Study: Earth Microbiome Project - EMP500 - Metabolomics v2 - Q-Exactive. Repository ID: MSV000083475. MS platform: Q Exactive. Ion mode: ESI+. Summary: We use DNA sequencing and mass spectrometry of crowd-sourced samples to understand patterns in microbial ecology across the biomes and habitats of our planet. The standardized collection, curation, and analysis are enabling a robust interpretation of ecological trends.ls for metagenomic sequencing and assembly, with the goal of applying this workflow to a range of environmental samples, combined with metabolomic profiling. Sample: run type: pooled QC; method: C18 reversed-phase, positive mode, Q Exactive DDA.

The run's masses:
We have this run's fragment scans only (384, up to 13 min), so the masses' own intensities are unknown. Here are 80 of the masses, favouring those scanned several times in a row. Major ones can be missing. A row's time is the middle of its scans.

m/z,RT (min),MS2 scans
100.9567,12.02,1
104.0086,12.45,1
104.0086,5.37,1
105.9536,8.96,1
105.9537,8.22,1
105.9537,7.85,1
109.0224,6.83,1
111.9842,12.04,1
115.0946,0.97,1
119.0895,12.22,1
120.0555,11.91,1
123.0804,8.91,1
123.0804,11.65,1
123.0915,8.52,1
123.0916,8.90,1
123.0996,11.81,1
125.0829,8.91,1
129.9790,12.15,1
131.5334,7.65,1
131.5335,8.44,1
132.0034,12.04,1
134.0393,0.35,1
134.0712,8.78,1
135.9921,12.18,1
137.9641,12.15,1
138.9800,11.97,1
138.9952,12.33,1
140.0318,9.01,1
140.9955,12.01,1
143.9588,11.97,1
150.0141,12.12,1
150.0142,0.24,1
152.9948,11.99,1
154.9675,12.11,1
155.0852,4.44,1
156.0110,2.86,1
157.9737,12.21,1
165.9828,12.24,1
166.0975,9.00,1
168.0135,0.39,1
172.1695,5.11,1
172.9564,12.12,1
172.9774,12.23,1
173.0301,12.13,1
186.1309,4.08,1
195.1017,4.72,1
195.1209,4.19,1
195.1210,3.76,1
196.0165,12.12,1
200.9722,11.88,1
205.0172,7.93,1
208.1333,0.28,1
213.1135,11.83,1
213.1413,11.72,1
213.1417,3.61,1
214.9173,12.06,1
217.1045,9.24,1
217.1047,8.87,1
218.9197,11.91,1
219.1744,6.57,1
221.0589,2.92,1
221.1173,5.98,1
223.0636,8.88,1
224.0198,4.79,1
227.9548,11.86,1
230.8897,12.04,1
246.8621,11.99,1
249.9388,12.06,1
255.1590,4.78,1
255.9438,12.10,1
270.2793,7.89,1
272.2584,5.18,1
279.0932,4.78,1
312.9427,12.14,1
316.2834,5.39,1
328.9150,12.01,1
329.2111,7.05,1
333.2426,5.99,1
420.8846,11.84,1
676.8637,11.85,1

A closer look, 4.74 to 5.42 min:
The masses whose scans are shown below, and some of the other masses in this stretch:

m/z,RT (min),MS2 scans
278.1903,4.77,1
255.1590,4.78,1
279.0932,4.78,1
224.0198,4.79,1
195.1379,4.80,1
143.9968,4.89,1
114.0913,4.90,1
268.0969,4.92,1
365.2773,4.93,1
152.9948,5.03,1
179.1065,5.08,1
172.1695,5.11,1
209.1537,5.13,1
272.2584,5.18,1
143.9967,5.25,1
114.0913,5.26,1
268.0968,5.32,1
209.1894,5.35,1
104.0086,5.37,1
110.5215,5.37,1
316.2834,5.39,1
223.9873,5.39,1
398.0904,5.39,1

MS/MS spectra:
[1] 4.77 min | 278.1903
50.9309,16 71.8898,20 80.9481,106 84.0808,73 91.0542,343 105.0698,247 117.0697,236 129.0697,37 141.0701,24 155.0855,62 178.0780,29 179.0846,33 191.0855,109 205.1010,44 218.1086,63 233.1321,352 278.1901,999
Level 2: Amitriptyline | C20H23N | [M+H]+ | CN(C)CCC=C1c2ccccc2CCc2ccccc21. Compound class: Benzenoids > Dibenzocycloheptenes.
Peak assignments: m/z 84.0808 C5H10N+; m/z 91.0542 C7H7+ benzyl/tropylium; m/z 105.0698 C8H9+; m/z 117.0697 C9H9+; m/z 129.0697 C10H9+; m/z 141.0701 C11H9+; m/z 155.0855 C12H11+; m/z 179.0846 C14H11+ (loss of C6H13N); m/z 191.0855 C15H11+ (loss of C5H13N); m/z 205.1010 C16H13+ (loss of C4H11N); m/z 218.1086 C17H14+•; m/z 233.1321 C18H17+ (loss of C2H7N); m/z 278.1901 C20H24N+ (precursor)

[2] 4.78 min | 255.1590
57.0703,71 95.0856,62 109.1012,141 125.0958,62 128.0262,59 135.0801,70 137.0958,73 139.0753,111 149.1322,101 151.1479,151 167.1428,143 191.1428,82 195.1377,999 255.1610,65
Composition C14H23O4+; not identified further. Estimated probability 0.99.
Peak assignments: m/z 57.0703 C4H9+; m/z 95.0856 C7H11+; m/z 109.1012 C8H13+; m/z 125.0958 C8H13O+; m/z 135.0801 C9H11O+; m/z 137.0958 C9H13O+; m/z 139.0753 C8H11O2+; m/z 149.1322 C11H17+; m/z 151.1479 C11H19+; m/z 167.1428 C11H19O+ (loss of C3H4O3); m/z 191.1428 C13H19O+ (loss of CH2O2 + H2O); m/z 195.1377 C12H19O2+ (loss of C2H4O2); m/z 255.1610 C14H23O4+ (precursor)

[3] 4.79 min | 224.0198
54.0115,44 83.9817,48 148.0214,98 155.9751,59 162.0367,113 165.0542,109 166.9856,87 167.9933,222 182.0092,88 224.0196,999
C10H10NOS2+; most likely C10H9NOS2 as [M+H]+. No structure assigned. Estimated probability 0.71. Class: Benzothiazoles.
Peak assignments: m/z 148.0214 C8H6NS+ (loss of C2H4OS); m/z 162.0367 C9H8NS+ (loss of CH2OS); m/z 166.9856 C7H5NS2+•; m/z 167.9933 C7H6NS2+ (loss of C3H4O); m/z 182.0092 C8H8NS2+ (loss of C2H2O); m/z 224.0196 C10H10NOS2+ (precursor)
Candidates for C10H9NOS2 [M+H]+, with the chance of each: 1-(1,3-benzothiazol-2-ylsulfanyl)propan-2-one, CC(=O)CSc1nc2ccccc2s1 (0.39); 3-(1,3-benzothiazol-2-ylsulfanyl)prop-2-en-1-ol, OCC=CSc1nc2ccccc2s1 (0.04); none of these (0.57)

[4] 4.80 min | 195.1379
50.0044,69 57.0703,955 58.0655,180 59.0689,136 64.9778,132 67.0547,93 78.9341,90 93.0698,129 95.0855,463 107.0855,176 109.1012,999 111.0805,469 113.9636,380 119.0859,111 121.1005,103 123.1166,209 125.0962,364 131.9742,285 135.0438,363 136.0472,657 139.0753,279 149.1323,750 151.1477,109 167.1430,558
Composition C12H19O2+; not identified further. Estimated probability 1.00.
Peak assignments: m/z 57.0703 C4H9+; m/z 67.0547 C5H7+; m/z 93.0698 C7H9+; m/z 95.0855 C7H11+; m/z 107.0855 C8H11+ (loss of C4H8O2); m/z 109.1012 C8H13+ (loss of C4H6O2); m/z 111.0805 C7H11O+ (loss of C5H8O); m/z 119.0859 C9H11+ (loss of C3H8O2); m/z 121.1005 C9H13+ (loss of C3H6O2); m/z 123.1166 C9H15+ (loss of C3H4O2); m/z 125.0962 C8H13O+ (loss of C4H6O); m/z 139.0753 C8H11O2+ (loss of C4H8); m/z 149.1323 C11H17+ (loss of CH2O2); m/z 151.1477 C11H19+ (loss of CO2); m/z 167.1430 C11H19O+ (loss of CO)

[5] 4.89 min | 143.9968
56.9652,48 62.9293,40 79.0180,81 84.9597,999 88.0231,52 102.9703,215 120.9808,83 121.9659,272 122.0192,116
Reads as inorganic or metal-containing ion. Estimated probability 0.80.

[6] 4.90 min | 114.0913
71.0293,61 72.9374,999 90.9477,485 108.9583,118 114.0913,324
Best ion formula, uncertain: C6H12NO+. Much of the strong signal is not assigned to this ion.

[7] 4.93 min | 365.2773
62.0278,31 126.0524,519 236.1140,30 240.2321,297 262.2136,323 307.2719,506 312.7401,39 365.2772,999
Lauramidopropyl betaine, CCCCCCCCCCCC(=O)NCCC[N+](C)(C)CC(=O)[O-] or a close isomer (C19H38N2O3, [M+Na]+). Estimated probability 0.94. Class: Carboxylic acids and derivatives.
Peak assignments: m/z 126.0524 C4H9NNaO2+; m/z 240.2321 C15H30NO+; m/z 262.2136 C15H29NNaO+; m/z 307.2719 C17H36N2NaO+ (loss of C2H2O2); m/z 365.2772 C19H38N2NaO3+ (precursor)

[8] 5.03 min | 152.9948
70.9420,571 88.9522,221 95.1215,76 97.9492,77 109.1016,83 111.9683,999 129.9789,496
Reads as inorganic or metal-containing ion. Estimated probability 0.80.

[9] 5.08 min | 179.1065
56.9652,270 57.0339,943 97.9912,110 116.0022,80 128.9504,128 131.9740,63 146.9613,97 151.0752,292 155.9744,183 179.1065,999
C11H15O2+; most likely C11H14O2 as [M+H]+. No structure assigned. A better scan would help confirm this. Estimated probability 0.79.
Peak assignments: m/z 57.0339 C3H5O+; m/z 151.0752 C9H11O2+ (loss of C2H4); m/z 179.1065 C11H15O2+ (precursor)

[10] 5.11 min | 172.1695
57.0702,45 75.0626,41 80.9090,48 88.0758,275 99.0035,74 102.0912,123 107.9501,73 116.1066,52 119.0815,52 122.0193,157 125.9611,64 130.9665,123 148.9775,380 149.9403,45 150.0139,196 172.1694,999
C10H22NO+; most likely C10H21NO as [M+H]+. No structure assigned.

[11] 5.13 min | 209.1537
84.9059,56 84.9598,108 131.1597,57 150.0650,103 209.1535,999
Composition C13H21O2+; not identified further. A better scan would help confirm this.

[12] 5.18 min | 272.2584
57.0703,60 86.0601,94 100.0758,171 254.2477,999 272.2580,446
C16H34NO2+; most likely C16H33NO2 as [M+H]+. No structure assigned. Estimated probability 0.81.
Peak assignments: m/z 57.0703 C4H9+; m/z 86.0601 C4H8NO+; m/z 100.0758 C5H10NO+; m/z 254.2477 C16H32NO+ (loss of H2O); m/z 272.2580 C16H34NO2+ (precursor)
Candidates for C16H33NO2 [M+H]+, with the chance of each: CCCCCCCCCCCCN1CCOC(O)C1 (in silico) (0.11); none of these (0.89)

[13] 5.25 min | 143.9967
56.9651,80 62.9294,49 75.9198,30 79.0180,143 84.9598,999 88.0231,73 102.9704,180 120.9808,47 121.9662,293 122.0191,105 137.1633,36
Reads as inorganic or metal-containing ion. Estimated probability 0.80.

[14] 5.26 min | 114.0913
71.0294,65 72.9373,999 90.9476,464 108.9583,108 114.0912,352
Best ion formula, uncertain: C6H12NO+. Much of the strong signal is not assigned to this ion.

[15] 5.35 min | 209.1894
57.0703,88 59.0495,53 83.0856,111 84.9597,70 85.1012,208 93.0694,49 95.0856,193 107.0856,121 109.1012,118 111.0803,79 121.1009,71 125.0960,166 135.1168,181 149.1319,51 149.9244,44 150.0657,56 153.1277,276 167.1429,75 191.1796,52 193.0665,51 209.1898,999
Composition C14H25O+; not identified further. Estimated probability 1.00.
Peak assignments: m/z 57.0703 C4H9+; m/z 59.0495 C3H7O+; m/z 83.0856 C6H11+; m/z 85.1012 C6H13+; m/z 93.0694 C7H9+; m/z 95.0856 C7H11+; m/z 107.0856 C8H11+; m/z 109.1012 C8H13+; m/z 111.0803 C7H11O+ (loss of C7H14); m/z 121.1009 C9H13+ (loss of C5H12O); m/z 125.0960 C8H13O+ (loss of C6H12); m/z 135.1168 C10H15+ (loss of C4H10O); m/z 149.1319 C11H17+ (loss of C3H8O); m/z 153.1277 C10H17O+ (loss of C4H8); m/z 167.1429 C11H19O+ (loss of C3H6); m/z 191.1796 C14H23+ (loss of H2O); m/z 209.1898 C14H25O+ (precursor)

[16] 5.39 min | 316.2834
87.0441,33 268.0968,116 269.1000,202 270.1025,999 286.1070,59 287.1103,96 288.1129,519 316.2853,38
Best ion formula, uncertain: C18H38NO3+. A better scan would help confirm this. Much of the strong signal is not assigned to this ion.

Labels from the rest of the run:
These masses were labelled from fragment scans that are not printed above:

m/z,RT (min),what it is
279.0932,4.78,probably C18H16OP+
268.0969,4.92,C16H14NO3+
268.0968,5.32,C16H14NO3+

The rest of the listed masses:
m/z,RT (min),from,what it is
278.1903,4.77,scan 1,"putatively Amitriptyline, C20H23N [M+H]+"
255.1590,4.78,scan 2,C14H23O4+
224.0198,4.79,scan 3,probably C10H9NOS2 [M+H]+
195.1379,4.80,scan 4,C12H19O2+
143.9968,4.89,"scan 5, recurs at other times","probably an inorganic or metal-containing ion (perhaps background, or a peak's tail)"
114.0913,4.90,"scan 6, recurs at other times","tentatively C6H12NO+ (the spectrum may be mixed) (perhaps background, or a peak's tail)"
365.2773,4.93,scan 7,"Lauramidopropyl betaine or an isomer, C19H38N2O3 [M+Na]+, usually a lab contaminant"
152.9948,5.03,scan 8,probably an inorganic or metal-containing ion
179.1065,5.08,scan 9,probably C11H14O2 [M+H]+
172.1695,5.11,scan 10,probably C10H21NO [M+H]+
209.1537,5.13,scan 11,probably C13H21O2+
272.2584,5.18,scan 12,probably C16H33NO2 [M+H]+
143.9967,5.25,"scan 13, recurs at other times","probably an inorganic or metal-containing ion (perhaps background, or a peak's tail)"
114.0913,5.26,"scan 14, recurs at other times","tentatively C6H12NO+ (the spectrum may be mixed) (perhaps background, or a peak's tail)"
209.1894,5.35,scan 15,C14H25O+
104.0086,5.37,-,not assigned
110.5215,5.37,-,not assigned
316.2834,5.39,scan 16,tentatively C18H38NO3+ (the spectrum may be mixed)
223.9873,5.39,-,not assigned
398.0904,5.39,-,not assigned